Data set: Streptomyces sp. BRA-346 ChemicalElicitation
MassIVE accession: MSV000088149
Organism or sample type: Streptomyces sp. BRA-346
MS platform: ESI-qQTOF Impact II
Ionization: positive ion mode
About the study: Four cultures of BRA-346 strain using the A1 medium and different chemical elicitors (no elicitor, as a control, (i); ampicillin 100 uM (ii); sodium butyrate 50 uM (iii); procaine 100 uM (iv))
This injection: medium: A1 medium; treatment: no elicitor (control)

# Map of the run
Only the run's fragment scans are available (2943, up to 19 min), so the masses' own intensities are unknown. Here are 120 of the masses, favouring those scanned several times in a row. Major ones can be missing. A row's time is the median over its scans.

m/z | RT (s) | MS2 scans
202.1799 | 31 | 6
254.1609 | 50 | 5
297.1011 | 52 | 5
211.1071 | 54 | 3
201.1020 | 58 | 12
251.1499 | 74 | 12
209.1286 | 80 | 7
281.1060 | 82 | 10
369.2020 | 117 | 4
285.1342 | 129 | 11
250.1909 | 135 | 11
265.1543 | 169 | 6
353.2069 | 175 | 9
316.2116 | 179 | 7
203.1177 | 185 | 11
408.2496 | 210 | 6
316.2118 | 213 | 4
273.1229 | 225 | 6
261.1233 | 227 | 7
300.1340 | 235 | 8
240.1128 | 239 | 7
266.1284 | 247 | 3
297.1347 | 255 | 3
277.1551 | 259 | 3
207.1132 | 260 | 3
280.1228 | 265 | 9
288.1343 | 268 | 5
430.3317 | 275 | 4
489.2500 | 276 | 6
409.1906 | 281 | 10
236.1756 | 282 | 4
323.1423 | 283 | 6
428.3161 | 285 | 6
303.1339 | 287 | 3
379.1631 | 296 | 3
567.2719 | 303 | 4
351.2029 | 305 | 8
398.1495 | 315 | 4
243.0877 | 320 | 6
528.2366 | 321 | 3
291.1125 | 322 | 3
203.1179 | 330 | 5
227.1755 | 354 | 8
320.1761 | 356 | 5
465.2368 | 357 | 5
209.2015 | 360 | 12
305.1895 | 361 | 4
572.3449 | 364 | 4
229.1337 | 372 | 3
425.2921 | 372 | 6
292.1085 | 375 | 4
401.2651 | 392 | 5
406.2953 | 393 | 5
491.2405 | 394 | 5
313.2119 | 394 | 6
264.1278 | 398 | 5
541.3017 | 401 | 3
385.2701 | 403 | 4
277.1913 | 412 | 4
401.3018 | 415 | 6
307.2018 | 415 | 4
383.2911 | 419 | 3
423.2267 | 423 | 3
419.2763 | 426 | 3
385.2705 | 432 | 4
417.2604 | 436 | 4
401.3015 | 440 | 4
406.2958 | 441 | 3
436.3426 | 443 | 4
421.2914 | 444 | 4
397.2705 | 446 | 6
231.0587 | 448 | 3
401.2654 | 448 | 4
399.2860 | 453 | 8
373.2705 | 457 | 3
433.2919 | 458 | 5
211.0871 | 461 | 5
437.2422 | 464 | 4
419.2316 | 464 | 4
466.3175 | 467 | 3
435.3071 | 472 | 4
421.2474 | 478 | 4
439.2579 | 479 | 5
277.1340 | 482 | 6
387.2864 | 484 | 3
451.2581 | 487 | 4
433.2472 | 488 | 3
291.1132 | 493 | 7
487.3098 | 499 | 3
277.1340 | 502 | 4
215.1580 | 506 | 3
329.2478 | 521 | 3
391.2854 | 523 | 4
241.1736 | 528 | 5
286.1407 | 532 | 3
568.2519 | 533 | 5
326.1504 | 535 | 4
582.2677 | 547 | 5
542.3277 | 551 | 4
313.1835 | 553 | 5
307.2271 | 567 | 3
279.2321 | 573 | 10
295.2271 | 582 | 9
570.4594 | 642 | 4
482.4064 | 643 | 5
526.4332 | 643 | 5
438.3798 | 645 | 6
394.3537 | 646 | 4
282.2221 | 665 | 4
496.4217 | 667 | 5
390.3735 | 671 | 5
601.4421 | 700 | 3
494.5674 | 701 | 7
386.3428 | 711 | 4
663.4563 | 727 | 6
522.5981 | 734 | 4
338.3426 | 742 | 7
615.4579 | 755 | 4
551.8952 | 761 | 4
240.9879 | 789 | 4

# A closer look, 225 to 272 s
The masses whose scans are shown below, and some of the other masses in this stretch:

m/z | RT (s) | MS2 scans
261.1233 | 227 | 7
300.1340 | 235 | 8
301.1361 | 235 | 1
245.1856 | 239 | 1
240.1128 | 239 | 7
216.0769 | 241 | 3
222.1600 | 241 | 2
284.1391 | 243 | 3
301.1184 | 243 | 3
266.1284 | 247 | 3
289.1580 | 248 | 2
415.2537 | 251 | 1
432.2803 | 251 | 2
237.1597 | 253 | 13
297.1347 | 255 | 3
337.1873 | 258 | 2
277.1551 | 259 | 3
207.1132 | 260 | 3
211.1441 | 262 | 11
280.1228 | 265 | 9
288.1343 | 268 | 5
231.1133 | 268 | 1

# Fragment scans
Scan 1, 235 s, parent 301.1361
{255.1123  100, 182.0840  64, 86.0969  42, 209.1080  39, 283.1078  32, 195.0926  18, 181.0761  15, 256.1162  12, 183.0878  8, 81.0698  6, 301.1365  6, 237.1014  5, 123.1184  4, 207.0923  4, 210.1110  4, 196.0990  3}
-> Likely calcium adduct ion: CaC11H25N4OS+.

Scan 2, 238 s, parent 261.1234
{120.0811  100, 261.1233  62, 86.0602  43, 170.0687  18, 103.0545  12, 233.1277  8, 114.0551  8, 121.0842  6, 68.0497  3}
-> Tentatively cyclo(Phe-4-Hyp), O=C1C(Cc2ccccc2)N=C(O)C2CC(O)CN12 (C14H16N2O3, [M+H]+).
Structure candidates for C14H16N2O3 [M+H]+, most likely first:
  cyclo(Phe-4-Hyp), O=C1C(Cc2ccccc2)N=C(O)C2CC(O)CN12, p=0.57
  cyclo(-L-Phe-D-6-Hyp), O=C1C(Cc2ccccc2)N=C(O)C2(O)CCCN12, p=0.10
  something else, p=0.33
Peaks:
  261.1233 C14H17N2O3+ (precursor)
  170.0687 C7H10N2O3+•
  120.0811 C8H10N+
  114.0551 C5H8NO2+
  103.0545 C8H7+
  86.0602 C4H8NO+

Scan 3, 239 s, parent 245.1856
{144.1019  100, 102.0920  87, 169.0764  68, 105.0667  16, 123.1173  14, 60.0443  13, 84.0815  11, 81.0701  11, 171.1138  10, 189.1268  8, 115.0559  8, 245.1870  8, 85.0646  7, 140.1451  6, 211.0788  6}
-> Tentative composition C12H25N2O3+.
Peaks:
  245.1870 C12H25N2O3+ (precursor)
  171.1138 C8H15N2O2+ loss of C4H10O
  144.1019 C7H14NO2+
  123.1173 C9H15+
  105.0667 C3H9N2O2+
  102.0920 C5H12NO+
  85.0646 C5H9O+
  84.0815 C5H10N+
  81.0701 C6H9+
  60.0443 C2H6NO+

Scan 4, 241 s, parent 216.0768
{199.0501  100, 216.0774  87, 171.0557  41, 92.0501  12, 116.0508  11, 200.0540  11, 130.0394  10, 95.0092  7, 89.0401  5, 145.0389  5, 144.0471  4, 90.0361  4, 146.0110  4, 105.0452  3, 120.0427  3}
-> Tentatively 3-(4-oxo-3H-quinazolin-2-yl)prop-2-enamide, NC(=O)C=Cc1nc2ccccc2c(=O)[nH]1 (C11H9N3O2, [M+H]+). Class: Diazanaphthalenes.
Structure candidates for C11H9N3O2 [M+H]+, most likely first:
  3-(4-oxo-3H-quinazolin-2-yl)prop-2-enamide, NC(=O)C=Cc1nc2ccccc2c(=O)[nH]1, p=0.54
  3-(4-oxoquinazolin-3-yl)prop-2-enamide, NC(=O)C=Cn1cnc2ccccc2c1=O, p=0.06
  N-[(Z)-2-(4-oxo-3H-quinazolin-2-yl)ethenyl]formamide, O=CNC=Cc1nc2ccccc2c(=O)[nH]1, p=0.03
  something else, p=0.37
Peaks:
  216.0774 C11H10N3O2+ (precursor)
  199.0501 C11H7N2O2+ loss of NH3
  171.0557 C10H7N2O+ loss of CH3NO
  116.0508 C8H6N+
  92.0501 C6H6N+

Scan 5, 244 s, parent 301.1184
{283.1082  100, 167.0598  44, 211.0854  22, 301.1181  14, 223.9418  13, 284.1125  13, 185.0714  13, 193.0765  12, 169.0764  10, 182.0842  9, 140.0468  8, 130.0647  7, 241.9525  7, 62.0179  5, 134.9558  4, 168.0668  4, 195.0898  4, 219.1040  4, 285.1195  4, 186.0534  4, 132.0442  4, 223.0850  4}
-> Tentatively 3,4,5-trihydroxy-1-(9H-pyrido[3,4-b]indol-1-yl)pentan-1-one, O=C(CC(O)C(O)CO)c1nccc2c1[nH]c1ccccc12 (C16H16N2O4, [M+H]+).
Structure candidates for C16H16N2O4 [M+H]+, most likely first:
  3,4,5-trihydroxy-1-(9H-pyrido[3,4-b]indol-1-yl)pentan-1-one, O=C(CC(O)C(O)CO)c1nccc2c1[nH]c1ccccc12, p=0.55
  something else, p=0.45
Peaks:
  301.1181 C16H17N2O4+ (precursor)
  283.1082 C16H15N2O3+ loss of H2O
  211.0854 C10H13NO4+•
  193.0765 C13H9N2+
  185.0714 C11H9N2O+
  169.0764 C11H9N2+
  130.0647 C9H8N+

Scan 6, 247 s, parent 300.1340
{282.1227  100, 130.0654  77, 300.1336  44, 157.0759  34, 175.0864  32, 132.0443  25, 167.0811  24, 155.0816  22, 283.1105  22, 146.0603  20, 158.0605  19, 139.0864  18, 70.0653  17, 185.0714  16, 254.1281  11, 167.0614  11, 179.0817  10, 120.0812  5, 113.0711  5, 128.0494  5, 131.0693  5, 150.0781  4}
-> Composition C16H18N3O3+; not identified further.
Peaks:
  300.1336 C16H18N3O3+ (precursor)
  283.1105 C16H15N2O3+ loss of NH3
  185.0714 C11H9N2O+
  179.0817 C9H11N2O2+
  175.0864 C10H11N2O+
  167.0614 C11H7N2+
  158.0605 C10H8NO+
  157.0759 C10H9N2+
  155.0816 C7H11N2O2+
  146.0603 C9H8NO+
  139.0864 C7H11N2O+
  132.0443 C8H6NO+
  130.0654 C9H8N+
  128.0494 C9H6N+
  120.0812 C8H10N+
  113.0711 C5H9N2O+
  70.0653 C4H8N+

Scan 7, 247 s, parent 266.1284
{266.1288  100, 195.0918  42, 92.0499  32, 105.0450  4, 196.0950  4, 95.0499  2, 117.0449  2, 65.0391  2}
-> Tentative composition C16H16N3O+.
Peaks:
  266.1288 C16H16N3O+ (precursor)
  195.0918 C13H11N2+ loss of C3H5NO
  117.0449 C7H5N2+
  105.0450 C6H5N2+
  95.0499 C6H7O+
  92.0499 C6H6N+

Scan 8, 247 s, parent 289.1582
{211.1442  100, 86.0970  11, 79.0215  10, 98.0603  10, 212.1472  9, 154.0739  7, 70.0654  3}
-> Formula candidates: C13H25N2O3S+ 0.82. If right, neutral C13H24N2O3S, [M+H]+. If C13H25N2O3S+: fragment formulas: 211.1442 C11H19N2O2+, 98.0603 C5H8NO+, 86.0970 C5H12N+, 79.0215 C2H7OS+. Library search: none.

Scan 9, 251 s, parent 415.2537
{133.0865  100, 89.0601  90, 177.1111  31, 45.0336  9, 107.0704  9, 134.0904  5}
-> [M+H]+ of C18H38O10: Nonaethylene glycol, OCCOCCOCCOCCOCCOCCOCCOCCOCCO.
Structure candidates for C18H38O10 [M+H]+, most likely first:
  Nonaethylene glycol, OCCOCCOCCOCCOCCOCCOCCOCCOCCO, p=0.92
  something else, p=0.08
Peaks:
  133.0865 C6H13O3+
  107.0704 C4H11O3+
  89.0601 C4H9O2+
  45.0336 C2H5O+

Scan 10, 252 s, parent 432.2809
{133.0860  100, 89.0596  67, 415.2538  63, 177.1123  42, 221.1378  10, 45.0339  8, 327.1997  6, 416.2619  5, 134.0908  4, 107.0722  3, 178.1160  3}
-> Comes out with scan 9, and together they fit one molecule, C18H38O10, as [M+H]+ there and [M+NH4]+ here. [M+NH4]+ of C18H38O10, probably Nonaethylene glycol, OCCOCCOCCOCCOCCOCCOCCOCCOCCO. Class: Organooxygen compounds.
Structure candidates for C18H38O10 [M+NH4]+, most likely first:
  Nonaethylene glycol, OCCOCCOCCOCCOCCOCCOCCOCCOCCO, p=0.86
  something else, p=0.14
Peaks:
  415.2538 C18H39O10+ loss of NH3
  177.1123 C8H17O4+
  133.0860 C6H13O3+
  89.0596 C4H9O2+
  45.0339 C2H5O+

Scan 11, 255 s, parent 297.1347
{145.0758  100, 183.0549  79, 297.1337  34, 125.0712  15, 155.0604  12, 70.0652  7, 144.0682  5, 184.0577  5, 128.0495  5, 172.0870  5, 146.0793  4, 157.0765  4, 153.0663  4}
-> [M+H]+ of C16H16N4O2; a weak lead is O=C1NC(Cc2ncnc3ccccc23)C(=O)N2CCCC12 or something close to it. Class: Carboxylic acids and derivatives.
Peaks:
  297.1337 C16H17N4O2+ (precursor)
  172.0870 C10H10N3+
  157.0765 C10H9N2+
  155.0604 C10H7N2+
  145.0758 C9H9N2+
  128.0495 C9H6N+
  125.0712 C6H9N2O+
  70.0652 C4H8N+

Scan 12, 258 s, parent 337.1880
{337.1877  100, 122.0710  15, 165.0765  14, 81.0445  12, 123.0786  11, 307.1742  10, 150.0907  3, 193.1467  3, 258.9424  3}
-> Low-mass fragments fit 122.0710 C6H8N3+, 81.0445 C4H5N2+. Formula: undetermined. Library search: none.

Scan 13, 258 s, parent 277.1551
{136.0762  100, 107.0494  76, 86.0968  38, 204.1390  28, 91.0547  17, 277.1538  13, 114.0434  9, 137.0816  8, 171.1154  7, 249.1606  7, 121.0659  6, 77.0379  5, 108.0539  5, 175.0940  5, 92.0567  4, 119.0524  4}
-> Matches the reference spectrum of Cyclo(Tyr-Leu). Formula C15H20N2O3, ion [M+H]+, structure C1(Cc2ccc(O)cc2)NC(=O)C(CC(C)C)NC1=O. Stereochemistry is not determined.
Peaks:
  277.1538 C15H21N2O3+ (precursor)
  249.1606 C14H21N2O2+ loss of CO
  204.1390 C13H18NO+ loss of C2H3NO2
  136.0762 C8H10NO+
  121.0659 C8H9O+
  107.0494 C7H7O+
  91.0547 C7H7+
  86.0968 C5H12N+

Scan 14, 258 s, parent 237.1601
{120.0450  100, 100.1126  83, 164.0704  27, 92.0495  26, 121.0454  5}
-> Neutral formula C13H20N2O2 ([M+H]+); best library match Procaine, SMILES CCN(CC)CCOC(=O)c1ccc(N)cc1.
Peaks:
  164.0704 C9H10NO2+ loss of C4H11N
  120.0450 C7H6NO+
  100.1126 C6H14N+
  92.0495 C6H6N+

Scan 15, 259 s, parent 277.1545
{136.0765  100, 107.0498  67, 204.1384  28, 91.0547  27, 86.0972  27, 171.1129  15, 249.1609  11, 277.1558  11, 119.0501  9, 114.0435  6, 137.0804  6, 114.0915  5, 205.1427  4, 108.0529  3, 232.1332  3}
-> [M+H]+ of Cyclo(Tyr-Leu) (C15H20N2O3); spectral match. C1(CC(C)C)NC(=O)C(Cc2ccc(O)cc2)NC1=O No standard was run, so an isomer is possible.
Peaks:
  277.1558 C15H21N2O3+ (precursor)
  249.1609 C14H21N2O2+ loss of CO
  232.1332 C14H18NO2+ loss of CH3NO
  204.1384 C13H18NO+ loss of C2H3NO2
  171.1129 C8H15N2O2+
  136.0765 C8H10NO+
  119.0501 C8H7O+
  114.0915 C6H12NO+
  107.0498 C7H7O+
  91.0547 C7H7+
  86.0972 C5H12N+

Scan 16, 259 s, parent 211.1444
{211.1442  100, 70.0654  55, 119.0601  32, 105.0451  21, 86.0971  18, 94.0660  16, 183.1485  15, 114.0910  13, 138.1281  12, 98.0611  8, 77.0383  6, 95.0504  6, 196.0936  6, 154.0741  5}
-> Likely formula C11H18N2O2 ([M+H]+, ion C11H19N2O2+). Class: Carboxylic acids and derivatives.
Peaks:
  211.1442 C11H19N2O2+ (precursor)
  138.1281 C9H16N+ loss of C2H3NO2
  114.0910 C6H12NO+ loss of C5H7NO
  105.0451 C6H5N2+
  98.0611 C5H8NO+
  95.0504 C6H7O+
  94.0660 C6H8N+
  86.0971 C5H12N+
  77.0383 C6H5+
  70.0654 C4H8N+

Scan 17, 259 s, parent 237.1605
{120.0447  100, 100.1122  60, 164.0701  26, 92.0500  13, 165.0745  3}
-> Level 2: Procaine | C13H20N2O2 | [M+H]+ | CCN(CC)CCOC(=O)c1ccc(N)cc1.
Peaks:
  120.0447 C7H6NO+
  100.1122 C6H14N+
  92.0500 C6H6N+

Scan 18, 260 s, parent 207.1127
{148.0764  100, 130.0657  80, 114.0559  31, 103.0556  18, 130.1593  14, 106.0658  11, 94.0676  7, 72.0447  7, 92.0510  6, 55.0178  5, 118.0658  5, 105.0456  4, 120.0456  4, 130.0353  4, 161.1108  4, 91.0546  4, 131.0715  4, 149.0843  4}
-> Likely formula C11H14N2O2 ([M+H]+, ion C11H15N2O2+).
Structure candidates for C11H14N2O2 [M+H]+, most likely first:
  N-Acetylkynuramine, CC(=O)NCCC(=O)c1ccccc1N, p=0.45
  something else, p=0.55
Peaks:
  148.0764 C9H10NO+ loss of C2H5NO
  130.0657 C9H8N+ loss of C2H7NO2
  118.0658 C8H8N+ loss of C3H7NO2
  114.0559 C5H8NO2+ loss of C6H7N
  106.0658 C7H8N+
  103.0556 C8H7+
  72.0447 C3H6NO+
  55.0178 C3H3O+

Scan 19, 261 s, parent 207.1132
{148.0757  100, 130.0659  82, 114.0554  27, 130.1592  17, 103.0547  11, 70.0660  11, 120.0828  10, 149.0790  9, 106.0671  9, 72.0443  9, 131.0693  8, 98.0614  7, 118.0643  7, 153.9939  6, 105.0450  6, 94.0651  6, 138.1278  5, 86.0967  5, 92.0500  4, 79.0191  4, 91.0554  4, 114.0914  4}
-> Likely formula C11H14N2O2 ([M+H]+, ion C11H15N2O2+).
Structure candidates for C11H14N2O2 [M+H]+, most likely first:
  N-Acetylkynuramine, CC(=O)NCCC(=O)c1ccccc1N, p=0.45
  something else, p=0.55
Peaks:
  148.0757 C9H10NO+ loss of C2H5NO
  130.0659 C9H8N+ loss of C2H7NO2
  114.0554 C5H8NO2+ loss of C6H7N
  105.0450 C6H5N2+
  103.0547 C8H7+
  98.0614 C5H8NO+
  94.0651 C6H8N+
  92.0500 C6H6N+
  86.0967 C5H12N+
  79.0191 C5H3O+
  72.0443 C3H6NO+
  70.0660 C4H8N+

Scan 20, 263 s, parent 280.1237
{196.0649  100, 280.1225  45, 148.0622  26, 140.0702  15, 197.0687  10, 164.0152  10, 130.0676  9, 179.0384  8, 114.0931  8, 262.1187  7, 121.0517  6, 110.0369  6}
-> Likely formula C12H17N5OS ([M+H]+, ion C12H18N5OS+). Class: Imidazopyrimidines.
Peaks:
  280.1225 C12H18N5OS+ (precursor)
  196.0649 C7H10N5S+ loss of C5H8O
  179.0384 C7H7N4S+
  148.0622 C6H6N5+
  140.0702 C5H8N4O+•
  121.0517 C5H5N4+

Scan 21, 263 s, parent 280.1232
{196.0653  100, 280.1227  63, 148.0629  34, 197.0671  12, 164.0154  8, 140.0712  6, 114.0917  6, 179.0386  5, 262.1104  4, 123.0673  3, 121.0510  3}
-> Likely formula C12H17N5OS ([M+H]+, ion C12H18N5OS+).
Peaks:
  280.1227 C12H18N5OS+ (precursor)
  196.0653 C7H10N5S+ loss of C5H8O
  179.0386 C7H7N4S+
  148.0629 C6H6N5+
  114.0917 C6H12NO+

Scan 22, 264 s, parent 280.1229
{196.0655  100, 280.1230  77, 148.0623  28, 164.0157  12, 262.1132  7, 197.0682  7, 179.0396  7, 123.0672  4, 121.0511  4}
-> Likely formula C12H17N5OS ([M+H]+, ion C12H18N5OS+).
Peaks:
  280.1230 C12H18N5OS+ (precursor)
  262.1132 C12H16N5S+ loss of H2O
  196.0655 C7H10N5S+ loss of C5H8O
  179.0396 C7H7N4S+
  164.0157 C6H4N4S+•
  148.0623 C6H6N5+

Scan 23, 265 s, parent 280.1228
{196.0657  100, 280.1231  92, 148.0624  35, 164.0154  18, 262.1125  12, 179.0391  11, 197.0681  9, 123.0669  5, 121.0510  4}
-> Likely formula C12H17N5OS ([M+H]+, ion C12H18N5OS+). Class: Imidazopyrimidines.
Peaks:
  280.1231 C12H18N5OS+ (precursor)
  262.1125 C12H16N5S+ loss of H2O
  196.0657 C7H10N5S+ loss of C5H8O
  179.0391 C7H7N4S+
  164.0154 C6H4N4S+•
  148.0624 C6H6N5+
  123.0669 C5H7N4+
  121.0510 C5H5N4+

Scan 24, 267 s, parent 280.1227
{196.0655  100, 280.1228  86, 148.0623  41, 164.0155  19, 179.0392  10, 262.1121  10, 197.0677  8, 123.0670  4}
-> Likely formula C12H17N5OS ([M+H]+, ion C12H18N5OS+). Class: Imidazopyrimidines.
Peaks:
  280.1228 C12H18N5OS+ (precursor)
  262.1121 C12H16N5S+ loss of H2O
  196.0655 C7H10N5S+ loss of C5H8O
  179.0392 C7H7N4S+
  164.0155 C6H4N4S+•
  148.0623 C6H6N5+
  123.0670 C5H7N4+

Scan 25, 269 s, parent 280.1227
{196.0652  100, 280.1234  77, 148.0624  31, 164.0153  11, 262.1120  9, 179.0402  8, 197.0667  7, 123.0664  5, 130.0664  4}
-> Likely formula C12H17N5OS ([M+H]+, ion C12H18N5OS+).
Peaks:
  280.1234 C12H18N5OS+ (precursor)
  262.1120 C12H16N5S+ loss of H2O
  196.0652 C7H10N5S+ loss of C5H8O
  179.0402 C7H7N4S+
  164.0153 C6H4N4S+•
  148.0624 C6H6N5+
  130.0664 C9H8N+
  123.0664 C5H7N4+

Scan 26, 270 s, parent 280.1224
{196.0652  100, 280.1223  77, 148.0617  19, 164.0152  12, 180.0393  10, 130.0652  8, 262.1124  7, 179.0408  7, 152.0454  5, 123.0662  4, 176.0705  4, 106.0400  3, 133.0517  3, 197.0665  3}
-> Likely formula C12H17N5OS ([M+H]+, ion C12H18N5OS+).
Peaks:
  280.1223 C12H18N5OS+ (precursor)
  262.1124 C12H16N5S+ loss of H2O
  196.0652 C7H10N5S+ loss of C5H8O
  164.0152 C6H4N4S+•
  148.0617 C6H6N5+
  130.0652 C9H8N+
  123.0662 C5H7N4+

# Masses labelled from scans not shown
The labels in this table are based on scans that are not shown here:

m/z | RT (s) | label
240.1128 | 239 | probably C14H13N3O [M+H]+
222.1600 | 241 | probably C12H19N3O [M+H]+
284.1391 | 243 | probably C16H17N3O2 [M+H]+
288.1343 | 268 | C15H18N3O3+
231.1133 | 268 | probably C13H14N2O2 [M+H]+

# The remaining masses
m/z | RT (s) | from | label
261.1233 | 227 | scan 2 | tentatively cyclo(Phe-4-Hyp), C14H16N2O3 [M+H]+
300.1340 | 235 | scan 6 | C16H18N3O3+
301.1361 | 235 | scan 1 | probably a calcium adduct ion
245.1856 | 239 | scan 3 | tentatively C12H25N2O3+
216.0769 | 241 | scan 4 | tentatively 3-(4-oxo-3H-quinazolin-2-yl)prop-2-enamide, C11H9N3O2 [M+H]+
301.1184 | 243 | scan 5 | tentatively 3,4,5-trihydroxy-1-(9H-pyrido[3,4-b]indol-1-yl)pentan-1-one, C16H16N2O4 [M+H]+
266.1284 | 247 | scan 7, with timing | probably [M+H-H2O]+ of the molecule that gives 284.1391 (C16H17N3O2)
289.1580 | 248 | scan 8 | unlabelled
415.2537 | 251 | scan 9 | Nonaethylene glycol, C18H38O10 [M+H]+, usually a lab contaminant
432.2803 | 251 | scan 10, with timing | probably [M+NH4]+ of the molecule that gives 415.2537 (Nonaethylene glycol), usually a lab contaminant
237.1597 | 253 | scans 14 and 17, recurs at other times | putatively Procaine, C13H20N2O2 [M+H]+ (perhaps background, or a peak's tail)
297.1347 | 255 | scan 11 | tentatively O=C1NC(Cc2ncnc3ccccc23)C(=O)N2CCCC12 or an isomer, C16H16N4O2 [M+H]+
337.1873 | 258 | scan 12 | unlabelled
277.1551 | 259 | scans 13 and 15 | putatively Cyclo(Tyr-Leu) or an isomer, C15H20N2O3 [M+H]+
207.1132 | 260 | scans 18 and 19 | probably C11H14N2O2 [M+H]+
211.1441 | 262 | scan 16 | probably C11H18N2O2 [M+H]+
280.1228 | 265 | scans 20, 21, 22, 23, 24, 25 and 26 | probably C12H17N5OS [M+H]+

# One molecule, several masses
- At 243 s, 2 masses probably come from one molecule, C16H17N3O2: 284.1391 [M+H]+ and 266.1284 [M+H-H2O]+.
- At 251 s, 2 masses probably come from one molecule, Nonaethylene glycol (C18H38O10), usually a lab contaminant: 415.2537 [M+H]+ and 432.2803 [M+NH4]+.